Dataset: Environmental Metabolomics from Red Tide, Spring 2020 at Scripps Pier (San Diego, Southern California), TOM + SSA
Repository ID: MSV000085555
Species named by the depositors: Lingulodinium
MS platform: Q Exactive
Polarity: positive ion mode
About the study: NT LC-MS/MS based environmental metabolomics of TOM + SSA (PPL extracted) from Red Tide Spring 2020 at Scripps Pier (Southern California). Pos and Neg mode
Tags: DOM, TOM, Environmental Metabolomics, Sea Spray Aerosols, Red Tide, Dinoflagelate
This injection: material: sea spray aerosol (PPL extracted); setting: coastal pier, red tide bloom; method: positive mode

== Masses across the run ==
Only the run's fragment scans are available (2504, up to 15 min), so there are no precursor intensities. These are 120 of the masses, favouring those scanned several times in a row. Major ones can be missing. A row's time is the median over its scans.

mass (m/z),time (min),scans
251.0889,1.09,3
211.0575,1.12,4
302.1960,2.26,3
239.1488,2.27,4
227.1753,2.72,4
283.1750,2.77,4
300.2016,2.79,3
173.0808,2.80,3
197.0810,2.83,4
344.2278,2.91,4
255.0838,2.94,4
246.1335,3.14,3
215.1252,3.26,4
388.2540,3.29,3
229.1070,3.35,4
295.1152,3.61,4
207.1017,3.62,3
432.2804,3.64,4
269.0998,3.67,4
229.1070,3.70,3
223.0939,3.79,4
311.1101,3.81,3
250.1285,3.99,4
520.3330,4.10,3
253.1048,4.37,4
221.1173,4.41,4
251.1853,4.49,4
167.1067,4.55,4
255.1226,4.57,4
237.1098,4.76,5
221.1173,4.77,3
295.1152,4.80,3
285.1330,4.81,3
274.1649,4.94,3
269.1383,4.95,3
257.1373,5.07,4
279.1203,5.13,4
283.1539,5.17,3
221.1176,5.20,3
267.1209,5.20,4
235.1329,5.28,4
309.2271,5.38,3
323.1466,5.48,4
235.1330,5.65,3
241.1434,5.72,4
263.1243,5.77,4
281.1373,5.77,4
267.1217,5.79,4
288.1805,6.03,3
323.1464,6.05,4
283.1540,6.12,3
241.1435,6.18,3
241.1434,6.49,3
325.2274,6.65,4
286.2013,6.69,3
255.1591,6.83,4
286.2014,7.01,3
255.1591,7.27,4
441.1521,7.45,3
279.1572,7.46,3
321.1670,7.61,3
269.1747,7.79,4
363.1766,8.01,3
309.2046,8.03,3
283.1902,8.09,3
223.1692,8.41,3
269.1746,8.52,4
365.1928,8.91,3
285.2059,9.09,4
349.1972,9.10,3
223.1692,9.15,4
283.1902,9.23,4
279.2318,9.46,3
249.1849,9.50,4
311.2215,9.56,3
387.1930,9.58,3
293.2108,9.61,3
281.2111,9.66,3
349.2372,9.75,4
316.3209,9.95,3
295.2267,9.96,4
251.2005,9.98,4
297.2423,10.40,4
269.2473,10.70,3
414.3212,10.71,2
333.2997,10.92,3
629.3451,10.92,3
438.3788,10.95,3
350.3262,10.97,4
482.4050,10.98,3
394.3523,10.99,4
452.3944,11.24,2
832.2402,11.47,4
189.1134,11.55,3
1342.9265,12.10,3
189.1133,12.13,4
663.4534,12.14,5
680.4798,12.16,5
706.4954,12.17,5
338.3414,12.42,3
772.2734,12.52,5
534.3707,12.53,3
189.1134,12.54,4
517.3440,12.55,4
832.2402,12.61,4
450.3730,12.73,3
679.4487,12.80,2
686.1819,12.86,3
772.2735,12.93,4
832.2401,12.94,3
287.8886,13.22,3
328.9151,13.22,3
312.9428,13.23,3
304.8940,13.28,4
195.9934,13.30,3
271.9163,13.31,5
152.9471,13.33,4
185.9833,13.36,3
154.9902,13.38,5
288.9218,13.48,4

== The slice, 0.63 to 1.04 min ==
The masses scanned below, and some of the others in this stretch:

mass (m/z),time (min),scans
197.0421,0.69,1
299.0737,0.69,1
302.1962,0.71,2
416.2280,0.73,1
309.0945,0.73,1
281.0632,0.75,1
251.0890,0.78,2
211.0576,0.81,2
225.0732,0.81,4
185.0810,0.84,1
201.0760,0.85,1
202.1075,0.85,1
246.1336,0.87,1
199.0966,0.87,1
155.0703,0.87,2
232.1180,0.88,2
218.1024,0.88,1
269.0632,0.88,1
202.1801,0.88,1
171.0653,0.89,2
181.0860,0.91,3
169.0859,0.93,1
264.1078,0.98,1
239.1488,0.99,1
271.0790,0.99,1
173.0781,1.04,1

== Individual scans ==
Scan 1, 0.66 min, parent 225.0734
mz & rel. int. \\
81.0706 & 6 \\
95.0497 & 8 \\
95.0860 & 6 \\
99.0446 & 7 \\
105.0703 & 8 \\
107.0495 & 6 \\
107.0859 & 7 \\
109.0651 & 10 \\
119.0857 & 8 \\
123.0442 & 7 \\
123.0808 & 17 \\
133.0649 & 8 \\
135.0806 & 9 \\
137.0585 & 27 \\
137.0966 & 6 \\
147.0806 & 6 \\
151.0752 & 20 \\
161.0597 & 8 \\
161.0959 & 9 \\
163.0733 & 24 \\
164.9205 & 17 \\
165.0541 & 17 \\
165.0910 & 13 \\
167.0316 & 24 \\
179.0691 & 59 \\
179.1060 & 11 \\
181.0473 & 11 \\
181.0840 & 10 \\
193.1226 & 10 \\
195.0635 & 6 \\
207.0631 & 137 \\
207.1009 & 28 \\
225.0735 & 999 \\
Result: C9H14NaO5+; most likely C9H14O5 as [M+Na]+. No structure assigned.
Peaks: 225.0735 precursor; 207.0631 C9H12NaO4+; 195.0635 C8H12NaO4+; 181.0840 C8H14NaO3+; 181.0473 C7H10NaO4+; 179.0691 C8H12NaO3+; 167.0316 C6H8NaO4+; 165.0541 C9H9O3+; 163.0733 C8H12NaO2+; 151.0752 C9H11O2+; 137.0585 C6H10NaO2+; 133.0649 C9H9O+; 123.0442 C7H7O2+; 109.0651 C7H9O+; 107.0859 C8H11+; 107.0495 C7H7O+; 105.0703 C8H9+; 99.0446 C5H7O2+; 95.0860 C7H11+; 95.0497 C6H7O+; 81.0706 C6H9+

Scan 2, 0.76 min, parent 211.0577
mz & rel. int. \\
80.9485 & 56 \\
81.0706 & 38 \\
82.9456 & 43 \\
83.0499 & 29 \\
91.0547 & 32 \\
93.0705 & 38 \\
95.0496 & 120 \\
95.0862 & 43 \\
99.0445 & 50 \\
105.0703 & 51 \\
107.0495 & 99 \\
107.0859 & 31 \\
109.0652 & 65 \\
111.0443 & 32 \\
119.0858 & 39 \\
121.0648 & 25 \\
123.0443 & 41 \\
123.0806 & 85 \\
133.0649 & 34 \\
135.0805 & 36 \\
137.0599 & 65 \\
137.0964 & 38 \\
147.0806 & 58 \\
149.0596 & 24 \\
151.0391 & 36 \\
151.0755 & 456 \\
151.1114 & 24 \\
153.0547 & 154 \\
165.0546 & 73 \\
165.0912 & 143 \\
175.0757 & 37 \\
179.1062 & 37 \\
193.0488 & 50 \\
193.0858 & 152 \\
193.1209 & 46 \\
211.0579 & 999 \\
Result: Neutral losses: H2O to 193.0488. By mass alone: 111.0443 C6H7O2+, 109.0652 C7H9O+, 99.0445 C5H7O2+, 95.0496 C6H7O+.

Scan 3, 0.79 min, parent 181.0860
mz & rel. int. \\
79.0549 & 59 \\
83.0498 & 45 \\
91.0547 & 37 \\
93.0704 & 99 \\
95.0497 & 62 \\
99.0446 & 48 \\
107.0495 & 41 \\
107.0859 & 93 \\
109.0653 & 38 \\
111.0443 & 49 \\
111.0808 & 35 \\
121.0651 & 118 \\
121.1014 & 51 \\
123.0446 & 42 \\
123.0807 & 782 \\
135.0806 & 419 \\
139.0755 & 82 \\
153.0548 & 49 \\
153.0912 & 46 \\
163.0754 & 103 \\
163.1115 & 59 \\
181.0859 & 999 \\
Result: The ion is C10H13O3+.
Peaks: 181.0859 precursor; 163.0754 C10H11O2+; 153.0912 C9H13O2+; 153.0548 C8H9O3+; 139.0755 C8H11O2+; 123.0446 C7H7O2+; 121.0651 C8H9O+; 111.0808 C7H11O+; 111.0443 C6H7O2+; 109.0653 C7H9O+; 107.0859 C8H11+; 107.0495 C7H7O+; 99.0446 C5H7O2+; 95.0497 C6H7O+; 93.0704 C7H9+; 91.0547 C7H7+; 83.0498 C5H7O+; 79.0549 C6H7+

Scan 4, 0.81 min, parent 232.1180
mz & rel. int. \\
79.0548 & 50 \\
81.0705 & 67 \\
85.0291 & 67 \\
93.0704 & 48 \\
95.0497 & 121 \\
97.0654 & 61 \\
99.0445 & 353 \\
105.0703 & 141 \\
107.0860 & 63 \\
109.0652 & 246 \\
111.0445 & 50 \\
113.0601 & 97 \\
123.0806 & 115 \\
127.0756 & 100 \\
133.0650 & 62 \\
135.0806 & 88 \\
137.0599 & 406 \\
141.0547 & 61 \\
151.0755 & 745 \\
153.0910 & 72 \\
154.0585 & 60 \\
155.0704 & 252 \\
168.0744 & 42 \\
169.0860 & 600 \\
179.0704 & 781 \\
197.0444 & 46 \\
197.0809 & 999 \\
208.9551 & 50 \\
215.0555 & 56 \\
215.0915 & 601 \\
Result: C10H18NO5+; most likely C10H14O5 as [M+NH4]+. No structure assigned.
Peaks: 215.0915 C10H15O5+; 197.0809 C10H13O4+; 179.0704 C10H11O3+; 169.0860 C9H13O3+; 155.0704 C8H11O3+; 153.0910 C9H13O2+; 151.0755 C9H11O2+; 141.0547 C7H9O3+; 137.0599 C8H9O2+; 133.0650 C9H9O+; 127.0756 C7H11O2+; 113.0601 C6H9O2+; 111.0445 C6H7O2+; 109.0652 C7H9O+; 107.0860 C8H11+; 105.0703 C8H9+; 99.0445 C5H7O2+; 97.0654 C6H9O+; 95.0497 C6H7O+; 93.0704 C7H9+; 85.0291 C4H5O2+; 81.0705 C6H9+; 79.0548 C6H7+

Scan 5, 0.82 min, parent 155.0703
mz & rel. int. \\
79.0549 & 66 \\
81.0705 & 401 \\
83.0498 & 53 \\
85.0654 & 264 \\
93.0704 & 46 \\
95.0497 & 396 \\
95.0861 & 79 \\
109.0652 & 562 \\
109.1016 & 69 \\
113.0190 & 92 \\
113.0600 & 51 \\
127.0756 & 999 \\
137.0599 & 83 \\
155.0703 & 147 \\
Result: The ion is C8H11O3+.
Peaks: 155.0703 precursor; 137.0599 C8H9O2+; 127.0756 C7H11O2+; 113.0600 C6H9O2+; 109.0652 C7H9O+; 95.0497 C6H7O+; 93.0704 C7H9+; 85.0654 C5H9O+; 83.0498 C5H7O+; 81.0705 C6H9+; 79.0549 C6H7+

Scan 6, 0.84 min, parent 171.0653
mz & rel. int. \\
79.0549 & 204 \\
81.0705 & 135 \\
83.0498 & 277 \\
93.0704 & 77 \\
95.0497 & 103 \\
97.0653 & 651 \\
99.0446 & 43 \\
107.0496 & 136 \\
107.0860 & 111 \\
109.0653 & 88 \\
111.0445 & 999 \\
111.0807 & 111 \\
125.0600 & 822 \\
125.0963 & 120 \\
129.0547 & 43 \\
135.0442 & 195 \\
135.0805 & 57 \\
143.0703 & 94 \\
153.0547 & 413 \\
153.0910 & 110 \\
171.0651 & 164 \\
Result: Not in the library, but it fragments like Hydroxyphenyllactic acid (O=C(O)C(O)Cc1ccc(O)cc1) offset by -12.0000 = -C. That gives C8H10O4 ([M+H]+). Treat the relationship as a lead only.
Peaks: 171.0651 precursor; 153.0547 C8H9O3+; 135.0442 C8H7O2+; 125.0600 C7H9O2+; 111.0445 C6H7O2+; 109.0653 C7H9O+; 107.0496 C7H7O+; 97.0653 C6H9O+; 95.0497 C6H7O+; 93.0704 C7H9+; 83.0498 C5H7O+; 81.0705 C6H9+; 79.0549 C6H7+

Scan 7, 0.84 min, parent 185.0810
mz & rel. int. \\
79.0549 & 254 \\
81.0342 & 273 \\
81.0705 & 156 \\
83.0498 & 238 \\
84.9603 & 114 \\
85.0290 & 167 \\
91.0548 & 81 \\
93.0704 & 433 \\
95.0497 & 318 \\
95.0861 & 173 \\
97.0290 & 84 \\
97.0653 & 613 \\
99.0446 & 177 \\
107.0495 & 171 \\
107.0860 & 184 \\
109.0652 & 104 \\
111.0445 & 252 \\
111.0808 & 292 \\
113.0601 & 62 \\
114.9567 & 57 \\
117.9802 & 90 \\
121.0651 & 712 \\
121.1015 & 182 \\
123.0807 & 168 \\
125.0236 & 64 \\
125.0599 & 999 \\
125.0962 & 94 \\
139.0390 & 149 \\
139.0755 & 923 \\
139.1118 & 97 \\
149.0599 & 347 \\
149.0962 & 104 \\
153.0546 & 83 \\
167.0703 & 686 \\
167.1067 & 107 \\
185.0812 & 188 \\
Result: Level 3: related to the [M+H]+ ion of Hydroxyphenyllactic acid, O=C(O)C(O)Cc1ccc(O)cc1, with +H2 (+2.0157 Da). That gives C9H12O4 ([M+H]+). Treat the relationship as a lead only.
Peaks: 185.0812 precursor; 167.0703 C9H11O3+; 149.0599 C9H9O2+; 139.0755 C8H11O2+; 125.0599 C7H9O2+; 121.0651 C8H9O+; 113.0601 C6H9O2+; 111.0808 C7H11O+; 109.0652 C7H9O+; 107.0495 C7H7O+; 97.0653 C6H9O+; 95.0861 C7H11+; 95.0497 C6H7O+; 93.0704 C7H9+; 91.0548 C7H7+; 85.0290 C4H5O2+; 81.0705 C6H9+; 79.0549 C6H7+

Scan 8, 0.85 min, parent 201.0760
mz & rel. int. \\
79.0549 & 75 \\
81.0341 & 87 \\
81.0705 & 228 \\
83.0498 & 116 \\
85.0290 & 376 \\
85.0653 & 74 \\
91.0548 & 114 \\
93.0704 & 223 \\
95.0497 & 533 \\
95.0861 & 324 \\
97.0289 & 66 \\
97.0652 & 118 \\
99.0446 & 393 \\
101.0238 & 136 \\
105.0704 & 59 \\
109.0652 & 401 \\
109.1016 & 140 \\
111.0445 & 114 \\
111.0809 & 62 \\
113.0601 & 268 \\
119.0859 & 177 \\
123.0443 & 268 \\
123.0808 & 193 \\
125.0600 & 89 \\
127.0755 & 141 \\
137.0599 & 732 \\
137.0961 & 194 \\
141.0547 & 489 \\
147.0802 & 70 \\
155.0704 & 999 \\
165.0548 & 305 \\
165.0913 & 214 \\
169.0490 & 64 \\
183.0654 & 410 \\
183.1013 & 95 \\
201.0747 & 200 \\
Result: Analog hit: Hydroxyphenyllactic acid | O=C(O)C(O)Cc1ccc(O)cc1 | [M+H]+ | delta +18.0106 | +H2O. That gives C9H13O5+. Probably water added: a hydrated form, or a less dehydrated ion of the same compound; the site is not known. The link is tentative.
Peaks: 201.0747 precursor; 183.0654 C9H11O4+; 165.0548 C9H9O3+; 155.0704 C8H11O3+; 141.0547 C7H9O3+; 137.0599 C8H9O2+; 127.0755 C7H11O2+; 125.0600 C7H9O2+; 123.0443 C7H7O2+; 113.0601 C6H9O2+; 111.0809 C7H11O+; 109.0652 C7H9O+; 97.0652 C6H9O+; 95.0861 C7H11+; 95.0497 C6H7O+; 93.0704 C7H9+; 91.0548 C7H7+; 85.0653 C5H9O+; 85.0290 C4H5O2+; 81.0705 C6H9+; 79.0549 C6H7+

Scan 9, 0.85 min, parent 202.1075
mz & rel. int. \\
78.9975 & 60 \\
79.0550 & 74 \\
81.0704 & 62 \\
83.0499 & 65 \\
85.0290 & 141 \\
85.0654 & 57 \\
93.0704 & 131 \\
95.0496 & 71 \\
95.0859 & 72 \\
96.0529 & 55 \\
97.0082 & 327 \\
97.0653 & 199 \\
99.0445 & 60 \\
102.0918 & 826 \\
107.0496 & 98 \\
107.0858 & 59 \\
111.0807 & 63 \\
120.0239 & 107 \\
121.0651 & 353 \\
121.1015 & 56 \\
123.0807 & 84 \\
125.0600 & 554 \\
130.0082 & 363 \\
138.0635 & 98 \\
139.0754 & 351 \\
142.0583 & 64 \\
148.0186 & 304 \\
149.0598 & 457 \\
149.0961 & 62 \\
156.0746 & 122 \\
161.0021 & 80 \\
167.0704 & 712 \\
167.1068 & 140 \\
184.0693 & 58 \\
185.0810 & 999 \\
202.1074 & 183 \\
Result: The ion is C9H16NO4+.
Peaks: 202.1074 precursor; 185.0810 C9H13O4+; 167.0704 C9H11O3+; 149.0598 C9H9O2+; 139.0754 C8H11O2+; 125.0600 C7H9O2+; 121.0651 C8H9O+; 111.0807 C7H11O+; 107.0858 C8H11+; 107.0496 C7H7O+; 99.0445 C5H7O2+; 97.0653 C6H9O+; 95.0859 C7H11+; 95.0496 C6H7O+; 93.0704 C7H9+; 85.0654 C5H9O+; 85.0290 C4H5O2+; 83.0499 C5H7O+; 81.0704 C6H9+; 79.0550 C6H7+

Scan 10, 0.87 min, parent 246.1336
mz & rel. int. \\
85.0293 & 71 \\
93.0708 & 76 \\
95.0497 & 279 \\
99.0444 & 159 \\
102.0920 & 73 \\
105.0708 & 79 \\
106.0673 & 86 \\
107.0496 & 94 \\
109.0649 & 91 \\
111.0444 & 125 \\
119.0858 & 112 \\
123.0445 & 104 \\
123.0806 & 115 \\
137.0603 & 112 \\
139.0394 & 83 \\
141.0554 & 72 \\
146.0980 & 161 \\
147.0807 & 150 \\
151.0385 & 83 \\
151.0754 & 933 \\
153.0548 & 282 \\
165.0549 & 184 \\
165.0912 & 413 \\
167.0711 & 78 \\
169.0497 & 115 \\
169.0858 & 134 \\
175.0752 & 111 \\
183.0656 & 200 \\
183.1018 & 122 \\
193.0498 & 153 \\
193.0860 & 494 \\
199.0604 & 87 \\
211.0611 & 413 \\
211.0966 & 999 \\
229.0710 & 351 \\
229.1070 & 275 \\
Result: C11H20NO5+; most likely C11H16O5 as [M+NH4]+. No structure assigned.
Peaks: 229.1070 C11H17O5+; 211.0966 C11H15O4+; 193.0860 C11H13O3+; 183.1018 C10H15O3+; 183.0656 C9H11O4+; 175.0752 C11H11O2+; 169.0858 C9H13O3+; 169.0497 C8H9O4+; 167.0711 C9H11O3+; 165.0912 C10H13O2+; 165.0549 C9H9O3+; 153.0548 C8H9O3+; 151.0754 C9H11O2+; 151.0385 C8H7O3+; 147.0807 C10H11O+; 141.0554 C7H9O3+; 137.0603 C8H9O2+; 123.0445 C7H7O2+; 119.0858 C9H11+; 111.0444 C6H7O2+; 109.0649 C7H9O+; 107.0496 C7H7O+; 105.0708 C8H9+; 99.0444 C5H7O2+; 95.0497 C6H7O+; 93.0708 C7H9+; 85.0293 C4H5O2+

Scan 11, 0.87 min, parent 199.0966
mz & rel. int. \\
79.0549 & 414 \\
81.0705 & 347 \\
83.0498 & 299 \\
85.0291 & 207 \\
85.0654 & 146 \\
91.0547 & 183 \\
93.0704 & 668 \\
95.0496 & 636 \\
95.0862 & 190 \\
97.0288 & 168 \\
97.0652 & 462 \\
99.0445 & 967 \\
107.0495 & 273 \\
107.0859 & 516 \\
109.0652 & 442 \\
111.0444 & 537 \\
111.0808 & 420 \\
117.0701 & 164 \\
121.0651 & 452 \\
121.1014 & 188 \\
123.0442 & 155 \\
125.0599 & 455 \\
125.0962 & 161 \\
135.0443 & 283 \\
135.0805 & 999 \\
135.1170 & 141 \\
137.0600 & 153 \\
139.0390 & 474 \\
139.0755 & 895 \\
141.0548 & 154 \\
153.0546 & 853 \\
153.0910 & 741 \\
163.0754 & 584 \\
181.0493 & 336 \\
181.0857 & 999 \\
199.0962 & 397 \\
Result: The ion is C10H15O4+.
Peaks: 199.0962 precursor; 181.0857 C10H13O3+; 163.0754 C10H11O2+; 153.0910 C9H13O2+; 153.0546 C8H9O3+; 141.0548 C7H9O3+; 139.0755 C8H11O2+; 139.0390 C7H7O3+; 137.0600 C8H9O2+; 135.0443 C8H7O2+; 125.0962 C8H13O+; 125.0599 C7H9O2+; 123.0442 C7H7O2+; 121.0651 C8H9O+; 117.0701 C9H9+; 111.0808 C7H11O+; 111.0444 C6H7O2+; 109.0652 C7H9O+; 107.0859 C8H11+; 107.0495 C7H7O+; 99.0445 C5H7O2+; 97.0652 C6H9O+; 97.0288 C5H5O2+; 95.0862 C7H11+; 95.0496 C6H7O+; 93.0704 C7H9+; 91.0547 C7H7+; 85.0654 C5H9O+; 85.0291 C4H5O2+; 83.0498 C5H7O+; 81.0705 C6H9+; 79.0549 C6H7+

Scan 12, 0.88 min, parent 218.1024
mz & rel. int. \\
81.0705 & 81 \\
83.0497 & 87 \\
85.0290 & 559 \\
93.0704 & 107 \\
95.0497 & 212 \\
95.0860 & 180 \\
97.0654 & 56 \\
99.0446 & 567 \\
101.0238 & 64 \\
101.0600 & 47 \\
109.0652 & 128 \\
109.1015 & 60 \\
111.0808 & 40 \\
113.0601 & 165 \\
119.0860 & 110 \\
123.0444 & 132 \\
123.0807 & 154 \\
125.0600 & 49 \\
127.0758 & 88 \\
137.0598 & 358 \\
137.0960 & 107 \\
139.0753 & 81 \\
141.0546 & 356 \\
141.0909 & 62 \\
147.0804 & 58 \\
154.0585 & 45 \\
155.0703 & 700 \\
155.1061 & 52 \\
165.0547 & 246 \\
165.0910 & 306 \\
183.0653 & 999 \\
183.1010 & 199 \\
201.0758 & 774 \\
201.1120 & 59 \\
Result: C9H16NO5+; most likely C9H12O5 as [M+NH4]+. No structure assigned.
Peaks: 201.0758 C9H13O5+; 183.0653 C9H11O4+; 165.0547 C9H9O3+; 155.0703 C8H11O3+; 141.0909 C8H13O2+; 141.0546 C7H9O3+; 139.0753 C8H11O2+; 137.0598 C8H9O2+; 127.0758 C7H11O2+; 125.0600 C7H9O2+; 123.0444 C7H7O2+; 113.0601 C6H9O2+; 111.0808 C7H11O+; 109.1015 C8H13+; 109.0652 C7H9O+; 101.0600 C5H9O2+; 101.0238 C4H5O3+; 99.0446 C5H7O2+; 97.0654 C6H9O+; 95.0860 C7H11+; 95.0497 C6H7O+; 93.0704 C7H9+; 85.0290 C4H5O2+; 83.0497 C5H7O+; 81.0705 C6H9+

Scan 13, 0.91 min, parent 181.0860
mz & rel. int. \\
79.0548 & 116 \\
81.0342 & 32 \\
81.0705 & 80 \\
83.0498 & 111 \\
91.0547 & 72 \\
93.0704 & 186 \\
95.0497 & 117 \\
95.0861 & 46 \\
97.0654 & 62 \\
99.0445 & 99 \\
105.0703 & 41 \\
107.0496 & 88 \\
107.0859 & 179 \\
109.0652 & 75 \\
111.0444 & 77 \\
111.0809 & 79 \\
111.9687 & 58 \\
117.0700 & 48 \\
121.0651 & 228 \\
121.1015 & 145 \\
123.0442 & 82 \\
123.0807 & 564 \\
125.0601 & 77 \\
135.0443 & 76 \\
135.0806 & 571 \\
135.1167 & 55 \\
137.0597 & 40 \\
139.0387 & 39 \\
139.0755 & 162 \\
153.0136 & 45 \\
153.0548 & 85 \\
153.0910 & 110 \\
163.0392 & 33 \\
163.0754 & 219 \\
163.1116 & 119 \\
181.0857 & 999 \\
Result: The ion is C10H13O3+.
Peaks: 181.0857 precursor; 163.0754 C10H11O2+; 153.0910 C9H13O2+; 153.0548 C8H9O3+; 139.0755 C8H11O2+; 139.0387 C7H7O3+; 137.0597 C8H9O2+; 135.0443 C8H7O2+; 125.0601 C7H9O2+; 123.0442 C7H7O2+; 121.0651 C8H9O+; 117.0700 C9H9+; 111.0809 C7H11O+; 111.0444 C6H7O2+; 109.0652 C7H9O+; 107.0859 C8H11+; 107.0496 C7H7O+; 105.0703 C8H9+; 99.0445 C5H7O2+; 97.0654 C6H9O+; 95.0861 C7H11+; 95.0497 C6H7O+; 93.0704 C7H9+; 91.0547 C7H7+; 83.0498 C5H7O+; 81.0705 C6H9+; 81.0342 C5H5O+; 79.0548 C6H7+

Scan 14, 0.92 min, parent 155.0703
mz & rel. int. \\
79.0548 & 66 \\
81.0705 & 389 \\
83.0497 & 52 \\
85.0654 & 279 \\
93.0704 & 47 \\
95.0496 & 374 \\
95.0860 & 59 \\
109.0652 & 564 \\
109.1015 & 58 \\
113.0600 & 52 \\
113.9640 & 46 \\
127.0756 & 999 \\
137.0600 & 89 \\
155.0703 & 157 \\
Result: The ion is C8H11O3+.
Peaks: 155.0703 precursor; 137.0600 C8H9O2+; 127.0756 C7H11O2+; 113.0600 C6H9O2+; 109.0652 C7H9O+; 95.0496 C6H7O+; 93.0704 C7H9+; 85.0654 C5H9O+; 83.0497 C5H7O+; 81.0705 C6H9+; 79.0548 C6H7+

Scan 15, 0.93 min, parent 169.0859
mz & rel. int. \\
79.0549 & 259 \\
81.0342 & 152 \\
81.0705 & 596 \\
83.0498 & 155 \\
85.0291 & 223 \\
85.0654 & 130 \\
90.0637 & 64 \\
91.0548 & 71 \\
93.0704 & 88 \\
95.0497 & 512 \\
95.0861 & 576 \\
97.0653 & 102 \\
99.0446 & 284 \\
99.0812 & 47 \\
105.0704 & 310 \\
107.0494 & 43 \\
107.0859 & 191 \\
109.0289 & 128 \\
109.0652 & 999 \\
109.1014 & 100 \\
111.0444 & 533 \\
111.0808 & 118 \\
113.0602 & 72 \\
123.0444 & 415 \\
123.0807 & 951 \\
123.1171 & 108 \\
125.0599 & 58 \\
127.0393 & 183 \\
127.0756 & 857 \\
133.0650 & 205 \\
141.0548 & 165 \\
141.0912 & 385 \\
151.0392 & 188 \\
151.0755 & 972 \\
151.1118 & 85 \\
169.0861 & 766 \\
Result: The ion is C9H13O3+.
Peaks: 169.0861 precursor; 151.0755 C9H11O2+; 141.0912 C8H13O2+; 141.0548 C7H9O3+; 133.0650 C9H9O+; 127.0756 C7H11O2+; 127.0393 C6H7O3+; 125.0599 C7H9O2+; 123.0444 C7H7O2+; 113.0602 C6H9O2+; 111.0808 C7H11O+; 111.0444 C6H7O2+; 109.0652 C7H9O+; 109.0289 C6H5O2+; 107.0859 C8H11+; 107.0494 C7H7O+; 105.0704 C8H9+; 99.0812 C6H11O+; 99.0446 C5H7O2+; 97.0653 C6H9O+; 95.0861 C7H11+; 95.0497 C6H7O+; 93.0704 C7H9+; 91.0548 C7H7+; 85.0654 C5H9O+; 85.0291 C4H5O2+; 83.0498 C5H7O+; 81.0705 C6H9+; 81.0342 C5H5O+; 79.0549 C6H7+

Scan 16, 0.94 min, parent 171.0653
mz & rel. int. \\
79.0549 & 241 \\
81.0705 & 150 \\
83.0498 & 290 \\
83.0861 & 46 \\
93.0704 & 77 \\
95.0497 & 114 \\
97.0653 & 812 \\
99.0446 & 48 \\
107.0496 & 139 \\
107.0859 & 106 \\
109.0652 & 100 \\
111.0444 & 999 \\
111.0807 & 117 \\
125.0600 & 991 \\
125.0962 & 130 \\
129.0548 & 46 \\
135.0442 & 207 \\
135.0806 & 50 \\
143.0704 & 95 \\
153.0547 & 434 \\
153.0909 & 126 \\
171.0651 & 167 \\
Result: The ion is C8H11O4+.
Peaks: 171.0651 precursor; 153.0547 C8H9O3+; 143.0704 C7H11O3+; 135.0442 C8H7O2+; 129.0548 C6H9O3+; 125.0600 C7H9O2+; 111.0444 C6H7O2+; 109.0652 C7H9O+; 107.0496 C7H7O+; 99.0446 C5H7O2+; 97.0653 C6H9O+; 95.0497 C6H7O+; 93.0704 C7H9+; 83.0861 C6H11+; 83.0498 C5H7O+; 81.0705 C6H9+; 79.0549 C6H7+

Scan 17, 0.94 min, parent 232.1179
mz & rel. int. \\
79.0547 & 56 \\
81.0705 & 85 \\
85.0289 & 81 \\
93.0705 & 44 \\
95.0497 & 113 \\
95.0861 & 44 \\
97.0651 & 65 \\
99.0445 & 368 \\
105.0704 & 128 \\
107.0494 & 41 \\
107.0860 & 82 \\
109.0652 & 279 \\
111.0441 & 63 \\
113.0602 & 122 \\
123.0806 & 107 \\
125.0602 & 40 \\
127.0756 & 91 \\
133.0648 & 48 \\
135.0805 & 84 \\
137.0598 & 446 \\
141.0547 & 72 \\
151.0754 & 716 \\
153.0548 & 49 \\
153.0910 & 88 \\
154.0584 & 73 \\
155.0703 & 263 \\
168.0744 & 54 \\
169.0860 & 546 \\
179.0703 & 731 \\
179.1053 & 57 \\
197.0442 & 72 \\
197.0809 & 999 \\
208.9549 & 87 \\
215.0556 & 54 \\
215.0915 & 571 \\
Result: C10H18NO5+; most likely C10H14O5 as [M+NH4]+. No structure assigned.
Peaks: 215.0915 C10H15O5+; 197.0809 C10H13O4+; 179.0703 C10H11O3+; 169.0860 C9H13O3+; 155.0703 C8H11O3+; 153.0910 C9H13O2+; 153.0548 C8H9O3+; 151.0754 C9H11O2+; 141.0547 C7H9O3+; 137.0598 C8H9O2+; 133.0648 C9H9O+; 127.0756 C7H11O2+; 125.0602 C7H9O2+; 113.0602 C6H9O2+; 111.0441 C6H7O2+; 109.0652 C7H9O+; 107.0860 C8H11+; 107.0494 C7H7O+; 105.0704 C8H9+; 99.0445 C5H7O2+; 97.0651 C6H9O+; 95.0861 C7H11+; 95.0497 C6H7O+; 93.0705 C7H9+; 85.0289 C4H5O2+; 81.0705 C6H9+; 79.0547 C6H7+

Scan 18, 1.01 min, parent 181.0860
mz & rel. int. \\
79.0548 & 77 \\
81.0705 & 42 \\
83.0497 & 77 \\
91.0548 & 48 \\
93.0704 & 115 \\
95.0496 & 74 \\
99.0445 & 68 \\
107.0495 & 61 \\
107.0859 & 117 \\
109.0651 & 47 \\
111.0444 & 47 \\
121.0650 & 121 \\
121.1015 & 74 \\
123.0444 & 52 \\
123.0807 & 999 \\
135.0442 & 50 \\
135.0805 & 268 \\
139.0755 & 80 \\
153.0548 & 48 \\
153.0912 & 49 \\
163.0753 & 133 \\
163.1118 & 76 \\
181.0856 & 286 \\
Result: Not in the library, but it fragments like 1,2-Dihydro-alpha-santonin (CC1=C2C3OC(=O)C(C)C3CCC2(C)CCC1=O) offset by -68.0626 = -C5H8. Likely C10H12O3, observed as [M+H]+. The scaffold is a hypothesis.
Peaks: 181.0856 precursor; 163.0753 C10H11O2+; 153.0912 C9H13O2+; 139.0755 C8H11O2+; 121.0650 C8H9O+; 109.0651 C7H9O+; 107.0859 C8H11+; 107.0495 C7H7O+; 93.0704 C7H9+; 91.0548 C7H7+; 83.0497 C5H7O+; 81.0705 C6H9+; 79.0548 C6H7+

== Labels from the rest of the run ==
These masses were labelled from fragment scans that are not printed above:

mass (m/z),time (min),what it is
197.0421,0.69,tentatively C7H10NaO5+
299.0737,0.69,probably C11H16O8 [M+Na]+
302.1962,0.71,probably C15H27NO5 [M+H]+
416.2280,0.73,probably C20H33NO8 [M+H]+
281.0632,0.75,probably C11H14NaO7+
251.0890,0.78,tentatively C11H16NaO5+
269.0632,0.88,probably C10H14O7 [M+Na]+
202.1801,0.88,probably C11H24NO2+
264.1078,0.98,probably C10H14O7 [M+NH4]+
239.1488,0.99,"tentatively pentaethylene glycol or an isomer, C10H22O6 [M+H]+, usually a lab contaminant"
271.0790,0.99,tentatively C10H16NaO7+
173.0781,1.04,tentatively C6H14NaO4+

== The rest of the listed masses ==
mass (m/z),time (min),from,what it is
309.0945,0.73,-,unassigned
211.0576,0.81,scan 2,unassigned
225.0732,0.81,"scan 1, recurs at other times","probably C9H14O5 [M+Na]+ (perhaps background, or a peak's tail)"
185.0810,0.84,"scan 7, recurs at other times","probably C9H12O4 [M+H]+ (perhaps background, or a peak's tail)"
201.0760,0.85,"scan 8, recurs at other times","C9H13O5+ (perhaps background, or a peak's tail)"
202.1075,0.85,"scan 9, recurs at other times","C9H16NO4+ (perhaps background, or a peak's tail)"
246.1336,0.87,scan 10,probably C11H16O5 [M+NH4]+
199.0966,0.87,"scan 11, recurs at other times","C10H15O4+ (perhaps background, or a peak's tail)"
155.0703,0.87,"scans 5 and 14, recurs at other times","C8H11O3+ (perhaps background, or a peak's tail)"
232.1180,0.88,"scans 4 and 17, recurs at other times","probably C10H14O5 [M+NH4]+ (perhaps background, or a peak's tail)"
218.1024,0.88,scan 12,probably C9H12O5 [M+NH4]+
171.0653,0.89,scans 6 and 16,probably C8H10O4 [M+H]+
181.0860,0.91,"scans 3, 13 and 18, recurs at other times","probably C10H12O3 [M+H]+ (perhaps background, or a peak's tail)"
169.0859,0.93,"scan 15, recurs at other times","C9H13O3+ (perhaps background, or a peak's tail)"